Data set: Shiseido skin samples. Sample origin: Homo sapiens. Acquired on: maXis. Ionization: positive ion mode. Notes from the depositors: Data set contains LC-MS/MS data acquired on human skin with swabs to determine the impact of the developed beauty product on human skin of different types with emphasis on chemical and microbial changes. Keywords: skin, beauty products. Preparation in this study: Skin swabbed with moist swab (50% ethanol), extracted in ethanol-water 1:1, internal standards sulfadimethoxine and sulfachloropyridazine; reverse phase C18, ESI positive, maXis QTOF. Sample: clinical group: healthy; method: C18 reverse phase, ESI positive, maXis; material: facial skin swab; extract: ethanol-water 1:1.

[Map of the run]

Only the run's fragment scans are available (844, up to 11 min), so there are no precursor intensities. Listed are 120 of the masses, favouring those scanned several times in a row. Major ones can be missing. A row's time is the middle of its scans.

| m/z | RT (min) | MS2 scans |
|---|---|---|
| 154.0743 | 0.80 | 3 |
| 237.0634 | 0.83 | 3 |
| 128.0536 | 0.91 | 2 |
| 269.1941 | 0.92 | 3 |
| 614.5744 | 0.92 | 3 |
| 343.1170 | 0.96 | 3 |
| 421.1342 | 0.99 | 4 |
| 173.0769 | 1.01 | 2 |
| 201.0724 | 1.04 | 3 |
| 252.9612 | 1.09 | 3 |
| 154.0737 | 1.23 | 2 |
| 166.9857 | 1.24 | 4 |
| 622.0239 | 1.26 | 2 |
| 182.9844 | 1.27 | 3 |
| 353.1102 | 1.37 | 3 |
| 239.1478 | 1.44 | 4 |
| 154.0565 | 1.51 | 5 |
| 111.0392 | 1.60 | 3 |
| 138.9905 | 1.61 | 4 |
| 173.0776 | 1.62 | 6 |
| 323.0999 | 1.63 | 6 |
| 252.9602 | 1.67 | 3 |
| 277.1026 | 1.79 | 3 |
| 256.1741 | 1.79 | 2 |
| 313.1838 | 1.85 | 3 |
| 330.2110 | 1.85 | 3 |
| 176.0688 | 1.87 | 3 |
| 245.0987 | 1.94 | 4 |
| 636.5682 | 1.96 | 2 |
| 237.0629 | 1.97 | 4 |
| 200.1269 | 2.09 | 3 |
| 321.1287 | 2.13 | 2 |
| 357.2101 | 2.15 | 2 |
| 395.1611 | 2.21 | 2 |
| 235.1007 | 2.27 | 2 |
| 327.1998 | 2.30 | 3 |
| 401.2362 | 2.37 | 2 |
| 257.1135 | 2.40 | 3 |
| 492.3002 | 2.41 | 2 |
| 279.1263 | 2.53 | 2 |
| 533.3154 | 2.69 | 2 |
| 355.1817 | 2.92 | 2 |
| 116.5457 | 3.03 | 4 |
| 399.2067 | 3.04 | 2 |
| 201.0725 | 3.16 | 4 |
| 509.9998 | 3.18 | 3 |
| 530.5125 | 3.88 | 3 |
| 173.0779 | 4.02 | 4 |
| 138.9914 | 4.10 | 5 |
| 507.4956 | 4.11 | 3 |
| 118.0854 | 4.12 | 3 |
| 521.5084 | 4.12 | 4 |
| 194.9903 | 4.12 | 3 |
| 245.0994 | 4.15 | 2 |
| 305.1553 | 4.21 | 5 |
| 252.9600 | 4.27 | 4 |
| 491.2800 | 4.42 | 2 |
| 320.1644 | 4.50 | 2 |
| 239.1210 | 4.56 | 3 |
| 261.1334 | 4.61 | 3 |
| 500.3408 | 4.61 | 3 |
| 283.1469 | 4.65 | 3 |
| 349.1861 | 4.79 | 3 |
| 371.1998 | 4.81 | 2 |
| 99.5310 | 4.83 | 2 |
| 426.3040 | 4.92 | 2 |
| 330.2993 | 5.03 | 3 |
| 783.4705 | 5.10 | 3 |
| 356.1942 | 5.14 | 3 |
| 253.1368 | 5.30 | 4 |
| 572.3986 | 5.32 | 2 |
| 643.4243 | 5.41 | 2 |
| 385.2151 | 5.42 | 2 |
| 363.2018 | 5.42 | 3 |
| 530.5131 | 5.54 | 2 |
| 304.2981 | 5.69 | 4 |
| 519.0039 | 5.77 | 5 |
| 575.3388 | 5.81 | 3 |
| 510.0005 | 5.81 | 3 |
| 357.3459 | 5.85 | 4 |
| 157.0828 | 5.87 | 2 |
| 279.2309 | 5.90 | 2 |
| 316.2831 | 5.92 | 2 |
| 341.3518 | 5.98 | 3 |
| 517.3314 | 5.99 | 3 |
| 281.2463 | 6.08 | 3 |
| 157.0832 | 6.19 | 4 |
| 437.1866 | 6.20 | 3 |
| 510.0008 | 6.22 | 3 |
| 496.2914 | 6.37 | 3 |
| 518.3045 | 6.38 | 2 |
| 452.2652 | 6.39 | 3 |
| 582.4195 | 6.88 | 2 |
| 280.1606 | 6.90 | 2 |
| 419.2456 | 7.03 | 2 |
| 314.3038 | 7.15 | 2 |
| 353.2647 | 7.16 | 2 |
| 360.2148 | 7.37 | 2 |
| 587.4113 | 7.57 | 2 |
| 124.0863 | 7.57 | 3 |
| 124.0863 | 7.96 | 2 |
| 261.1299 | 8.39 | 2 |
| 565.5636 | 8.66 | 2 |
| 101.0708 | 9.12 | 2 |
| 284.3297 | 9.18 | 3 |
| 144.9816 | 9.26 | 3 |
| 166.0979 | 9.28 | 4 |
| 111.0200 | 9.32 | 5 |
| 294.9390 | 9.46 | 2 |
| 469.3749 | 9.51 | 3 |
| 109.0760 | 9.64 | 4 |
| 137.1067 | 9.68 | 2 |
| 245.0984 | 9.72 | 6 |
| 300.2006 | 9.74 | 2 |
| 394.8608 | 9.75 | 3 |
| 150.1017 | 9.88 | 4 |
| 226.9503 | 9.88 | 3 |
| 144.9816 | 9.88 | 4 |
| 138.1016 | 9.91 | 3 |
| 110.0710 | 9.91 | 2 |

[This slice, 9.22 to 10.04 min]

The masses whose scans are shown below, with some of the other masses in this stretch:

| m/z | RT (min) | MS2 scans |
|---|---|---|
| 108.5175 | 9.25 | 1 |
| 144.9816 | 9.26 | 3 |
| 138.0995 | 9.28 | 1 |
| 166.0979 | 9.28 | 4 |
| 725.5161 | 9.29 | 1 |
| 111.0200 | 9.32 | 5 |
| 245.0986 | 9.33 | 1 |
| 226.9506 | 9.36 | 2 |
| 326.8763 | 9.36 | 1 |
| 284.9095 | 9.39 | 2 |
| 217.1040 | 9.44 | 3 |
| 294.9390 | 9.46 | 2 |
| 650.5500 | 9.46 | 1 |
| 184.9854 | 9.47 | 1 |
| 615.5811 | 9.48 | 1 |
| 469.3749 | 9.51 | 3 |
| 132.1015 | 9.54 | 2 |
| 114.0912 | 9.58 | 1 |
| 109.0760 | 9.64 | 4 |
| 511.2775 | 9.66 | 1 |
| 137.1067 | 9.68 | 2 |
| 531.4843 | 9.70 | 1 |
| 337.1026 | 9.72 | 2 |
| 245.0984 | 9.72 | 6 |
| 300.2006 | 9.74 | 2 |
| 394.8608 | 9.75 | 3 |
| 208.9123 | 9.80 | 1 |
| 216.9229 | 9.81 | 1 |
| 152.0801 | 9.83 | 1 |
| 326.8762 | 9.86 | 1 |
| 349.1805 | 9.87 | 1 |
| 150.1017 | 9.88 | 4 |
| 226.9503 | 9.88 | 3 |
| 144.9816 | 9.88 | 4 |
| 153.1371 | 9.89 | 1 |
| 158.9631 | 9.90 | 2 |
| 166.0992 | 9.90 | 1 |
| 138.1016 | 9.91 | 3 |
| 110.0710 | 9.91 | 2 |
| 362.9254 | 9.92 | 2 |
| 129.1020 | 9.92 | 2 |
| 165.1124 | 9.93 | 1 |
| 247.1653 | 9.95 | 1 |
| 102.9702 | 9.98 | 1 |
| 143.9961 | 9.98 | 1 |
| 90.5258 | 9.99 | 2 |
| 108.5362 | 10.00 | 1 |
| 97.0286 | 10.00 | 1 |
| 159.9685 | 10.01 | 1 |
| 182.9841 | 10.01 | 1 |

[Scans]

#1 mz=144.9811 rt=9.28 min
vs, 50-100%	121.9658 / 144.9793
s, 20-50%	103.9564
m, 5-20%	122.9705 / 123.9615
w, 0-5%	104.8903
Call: Reads as inorganic or metal-containing ion.

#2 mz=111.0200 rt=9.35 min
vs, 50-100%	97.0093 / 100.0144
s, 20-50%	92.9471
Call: Ion formula probably C2H8O3P+. A better scan would help confirm this.

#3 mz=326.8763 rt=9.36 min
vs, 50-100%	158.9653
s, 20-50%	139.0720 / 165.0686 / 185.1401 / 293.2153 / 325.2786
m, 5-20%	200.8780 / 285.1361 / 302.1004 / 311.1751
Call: Reads as inorganic or metal-containing ion. A better scan would help confirm this.

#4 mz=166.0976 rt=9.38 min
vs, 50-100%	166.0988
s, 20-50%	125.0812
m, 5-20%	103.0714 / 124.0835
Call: Ion formula probably C8H12N3O+. A better scan would help confirm this.

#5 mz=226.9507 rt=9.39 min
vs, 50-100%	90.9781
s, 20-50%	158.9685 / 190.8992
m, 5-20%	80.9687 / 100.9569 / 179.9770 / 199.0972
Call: Reads as salt cluster ion. A better scan would help confirm this.

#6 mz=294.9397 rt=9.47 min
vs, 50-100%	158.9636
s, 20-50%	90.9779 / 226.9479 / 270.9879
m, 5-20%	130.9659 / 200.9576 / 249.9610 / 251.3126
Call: Reads as salt cluster ion.

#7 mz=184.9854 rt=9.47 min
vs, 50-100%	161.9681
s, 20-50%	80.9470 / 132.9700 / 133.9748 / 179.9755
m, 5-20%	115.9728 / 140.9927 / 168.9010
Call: Reads as inorganic or metal-containing ion. A better scan would help confirm this.

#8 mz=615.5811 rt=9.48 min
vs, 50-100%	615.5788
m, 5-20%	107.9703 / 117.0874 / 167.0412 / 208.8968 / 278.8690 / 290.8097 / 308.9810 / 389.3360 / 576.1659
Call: Ion formula probably C38H76N2NaO2+. This ion alone may not settle the call.

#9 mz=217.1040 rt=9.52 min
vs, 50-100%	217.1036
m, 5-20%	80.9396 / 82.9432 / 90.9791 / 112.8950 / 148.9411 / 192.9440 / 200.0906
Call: Reads as inorganic or metal-containing ion. A better scan would help confirm this.

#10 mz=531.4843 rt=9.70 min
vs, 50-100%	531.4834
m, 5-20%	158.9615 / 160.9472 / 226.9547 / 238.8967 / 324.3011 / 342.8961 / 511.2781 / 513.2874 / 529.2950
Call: Composition C32H64N2NaO2+; not identified further. This ion alone may not settle the call.

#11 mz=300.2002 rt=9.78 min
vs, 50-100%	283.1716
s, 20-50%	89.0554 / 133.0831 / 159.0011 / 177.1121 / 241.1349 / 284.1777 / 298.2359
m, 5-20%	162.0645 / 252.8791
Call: Ion formula probably C12H30NO7+. A better scan would help confirm this.

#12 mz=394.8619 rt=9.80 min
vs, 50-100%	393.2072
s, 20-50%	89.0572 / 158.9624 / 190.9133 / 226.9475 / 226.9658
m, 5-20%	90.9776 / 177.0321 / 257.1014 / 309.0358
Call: Likely salt cluster ion: C3H7O8Cl2Na5K+. A better scan would help confirm this.

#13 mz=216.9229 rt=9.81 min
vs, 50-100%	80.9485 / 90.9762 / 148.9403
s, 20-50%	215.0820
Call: Likely salt cluster ion: C2H2O4ClNa4+. A better scan would help confirm this.

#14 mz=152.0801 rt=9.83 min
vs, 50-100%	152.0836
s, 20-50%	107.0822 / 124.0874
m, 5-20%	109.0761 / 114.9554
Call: Ion formula probably C7H10N3O+. A better scan would help confirm this.
Peaks:
- 109.0761 C6H9N2+ (loss of HNCO)
- 124.0874 C6H10N3+ (loss of CO)
- 152.0836 precursor

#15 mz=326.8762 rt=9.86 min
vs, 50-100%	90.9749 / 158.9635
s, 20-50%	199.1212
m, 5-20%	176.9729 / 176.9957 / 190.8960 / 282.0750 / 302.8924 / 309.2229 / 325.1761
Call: Likely salt cluster ion: C2H4O4Cl2F3Na3K+. A better scan would help confirm this.

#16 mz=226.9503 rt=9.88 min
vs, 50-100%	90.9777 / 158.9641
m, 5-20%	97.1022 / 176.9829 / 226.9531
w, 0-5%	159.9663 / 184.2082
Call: Reads as salt cluster ion. A better scan would help confirm this.

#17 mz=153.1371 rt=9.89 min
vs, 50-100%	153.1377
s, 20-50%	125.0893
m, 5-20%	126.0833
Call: Ion formula probably C9H17N2+. A better scan would help confirm this.

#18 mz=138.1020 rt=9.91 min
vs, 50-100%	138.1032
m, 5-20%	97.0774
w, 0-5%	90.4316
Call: Composition C7H12N3+; not identified further. A better scan would help confirm this.
Peaks:
- 97.0774 C5H9N2+ (loss of C2H3N)
- 138.1032 precursor

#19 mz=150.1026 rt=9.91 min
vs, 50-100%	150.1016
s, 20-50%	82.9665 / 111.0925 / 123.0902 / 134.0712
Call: C8H12N3+; most likely C8H11N3 as [M+H]+. No structure assigned.
Peaks:
- 111.0925 C6H11N2+ (loss of C2HN)
- 123.0902 C7H11N2+ (loss of HCN)
- 134.0712 C7H8N3+ (loss of CH4)
- 150.1016 precursor
Possible structures for C8H11N3 [M+H]+ (probability):
- 0.07 2-tert-butyl-1,3,5-triazacyclohepta-1,3,5,6-tetraene, CC(C)(C)C1=NC=C=NC=N1
- 0.05 1,7-dimethyl-6,7-dihydroimidazo[4,5-c]pyridine, CC1CN=Cc2ncn(C)c21
- 0.05 N-methyl-5-propylidenepyrimidin-4-imine, CCC=C1C=NC=NC1=NC
- 0.83 something else

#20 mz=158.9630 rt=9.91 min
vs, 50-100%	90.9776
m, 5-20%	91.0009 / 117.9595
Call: Reads as salt cluster ion. A better scan would help confirm this.

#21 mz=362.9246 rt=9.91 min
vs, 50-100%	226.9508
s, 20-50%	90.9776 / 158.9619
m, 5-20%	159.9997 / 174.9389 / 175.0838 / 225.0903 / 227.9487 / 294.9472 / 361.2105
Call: Reads as salt cluster ion.

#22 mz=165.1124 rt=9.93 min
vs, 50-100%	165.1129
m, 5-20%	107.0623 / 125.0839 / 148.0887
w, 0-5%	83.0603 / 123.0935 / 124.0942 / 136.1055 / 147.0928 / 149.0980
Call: C8H13N4+; most likely C8H12N4 as [M+H]+. No structure assigned. A better scan would help confirm this.
Peaks:
- 83.0603 C4H7N2+ (loss of C4H6N2)
- 107.0623 C6H7N2+ (loss of C2H6N2)
- 123.0935 C7H11N2+ (loss of CH2N2)
- 125.0839 C5H9N4+ (loss of C3H4)
- 148.0887 C8H10N3+ (loss of NH3)
- 165.1129 precursor
Possible structures for C8H12N4 [M+H]+ (probability):
- 0.06 5-ethanimidoyl-2,6-dimethylpyrimidin-4-amine, CC(=N)c1c(C)nc(C)nc1N
- 0.04 N'-(4,6-dimethylpyrimidin-2-yl)ethanimidamide, CC(N)=Nc1nc(C)cc(C)n1
- 0.90 something else

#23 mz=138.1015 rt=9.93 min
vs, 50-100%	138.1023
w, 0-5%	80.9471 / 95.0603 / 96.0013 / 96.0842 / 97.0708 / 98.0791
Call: Composition C7H12N3+; not identified further. A better scan would help confirm this.

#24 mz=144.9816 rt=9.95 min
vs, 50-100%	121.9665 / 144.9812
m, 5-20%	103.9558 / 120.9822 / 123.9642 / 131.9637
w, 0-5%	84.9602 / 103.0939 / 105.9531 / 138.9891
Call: Reads as inorganic or metal-containing ion.

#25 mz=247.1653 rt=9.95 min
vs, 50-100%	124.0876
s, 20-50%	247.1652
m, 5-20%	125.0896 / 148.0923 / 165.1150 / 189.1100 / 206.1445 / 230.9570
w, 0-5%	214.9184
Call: Ion formula probably C12H19N6+. A better scan would help confirm this.
Peaks:
- 124.0876 C6H10N3+
- 165.1150 C8H13N4+ (loss of C4H6N2)
- 247.1652 precursor

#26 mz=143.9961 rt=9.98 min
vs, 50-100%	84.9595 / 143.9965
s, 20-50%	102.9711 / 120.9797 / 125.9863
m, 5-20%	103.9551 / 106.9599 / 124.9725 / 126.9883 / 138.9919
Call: Reads as inorganic or metal-containing ion.

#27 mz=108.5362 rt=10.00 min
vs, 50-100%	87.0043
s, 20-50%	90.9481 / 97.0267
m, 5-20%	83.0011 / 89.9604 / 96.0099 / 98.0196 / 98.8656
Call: Reads as inorganic or metal-containing ion. A better scan would help confirm this.

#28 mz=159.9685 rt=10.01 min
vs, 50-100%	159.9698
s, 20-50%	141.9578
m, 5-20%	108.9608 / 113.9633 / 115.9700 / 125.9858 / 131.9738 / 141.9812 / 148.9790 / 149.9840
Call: Reads as inorganic or metal-containing ion. A better scan would help confirm this.

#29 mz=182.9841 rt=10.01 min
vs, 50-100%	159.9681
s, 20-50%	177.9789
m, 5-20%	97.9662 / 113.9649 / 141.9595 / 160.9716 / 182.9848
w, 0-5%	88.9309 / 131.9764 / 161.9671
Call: Reads as inorganic or metal-containing ion.

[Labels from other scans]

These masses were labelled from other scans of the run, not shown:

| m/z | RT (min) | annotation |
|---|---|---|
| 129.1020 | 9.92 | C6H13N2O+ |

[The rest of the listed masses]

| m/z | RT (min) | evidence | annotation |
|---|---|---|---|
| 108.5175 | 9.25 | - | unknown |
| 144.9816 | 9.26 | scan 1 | probably an inorganic or metal-containing ion |
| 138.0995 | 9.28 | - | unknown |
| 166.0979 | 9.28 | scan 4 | tentatively C8H12N3O+ |
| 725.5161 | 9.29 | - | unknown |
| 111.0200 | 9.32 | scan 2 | tentatively C2H8O3P+ |
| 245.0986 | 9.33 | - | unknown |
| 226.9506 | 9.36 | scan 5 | probably a salt cluster ion |
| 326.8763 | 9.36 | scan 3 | probably an inorganic or metal-containing ion |
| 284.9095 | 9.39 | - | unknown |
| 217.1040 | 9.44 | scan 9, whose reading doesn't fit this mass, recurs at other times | unknown (perhaps background, or a peak's tail) |
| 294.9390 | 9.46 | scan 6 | probably a salt cluster ion |
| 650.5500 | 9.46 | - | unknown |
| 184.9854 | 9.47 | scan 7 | probably an inorganic or metal-containing ion |
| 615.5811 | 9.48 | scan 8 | tentatively C38H76N2NaO2+ |
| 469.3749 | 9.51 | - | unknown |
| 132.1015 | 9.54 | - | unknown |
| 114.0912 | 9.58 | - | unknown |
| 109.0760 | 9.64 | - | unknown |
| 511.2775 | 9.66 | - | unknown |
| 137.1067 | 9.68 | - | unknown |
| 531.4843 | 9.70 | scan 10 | probably C32H64N2NaO2+ |
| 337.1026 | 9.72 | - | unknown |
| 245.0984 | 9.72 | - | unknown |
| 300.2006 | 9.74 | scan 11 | tentatively C12H30NO7+ |
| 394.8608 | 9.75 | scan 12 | probably a salt cluster ion |
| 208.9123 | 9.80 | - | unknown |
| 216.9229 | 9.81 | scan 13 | probably a salt cluster ion |
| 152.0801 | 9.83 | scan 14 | tentatively C7H10N3O+ |
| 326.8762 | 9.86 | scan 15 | probably a salt cluster ion |
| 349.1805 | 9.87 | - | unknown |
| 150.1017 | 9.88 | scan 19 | probably C8H11N3 [M+H]+ |
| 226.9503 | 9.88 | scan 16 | probably a salt cluster ion |
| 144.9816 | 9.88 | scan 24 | probably an inorganic or metal-containing ion |
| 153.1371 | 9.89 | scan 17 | tentatively C9H17N2+ |
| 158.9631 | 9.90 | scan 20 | probably a salt cluster ion |
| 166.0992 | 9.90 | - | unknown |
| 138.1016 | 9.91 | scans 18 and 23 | probably C7H12N3+ |
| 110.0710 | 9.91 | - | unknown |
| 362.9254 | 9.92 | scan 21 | probably a salt cluster ion |
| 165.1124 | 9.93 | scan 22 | probably C8H12N4 [M+H]+ |
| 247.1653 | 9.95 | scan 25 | tentatively C12H19N6+ |
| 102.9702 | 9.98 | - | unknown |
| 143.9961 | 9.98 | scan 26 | probably an inorganic or metal-containing ion |
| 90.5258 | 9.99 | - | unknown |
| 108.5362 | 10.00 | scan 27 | probably an inorganic or metal-containing ion |
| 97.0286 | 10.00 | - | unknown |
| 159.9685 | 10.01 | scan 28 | probably an inorganic or metal-containing ion |
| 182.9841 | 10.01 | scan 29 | probably an inorganic or metal-containing ion |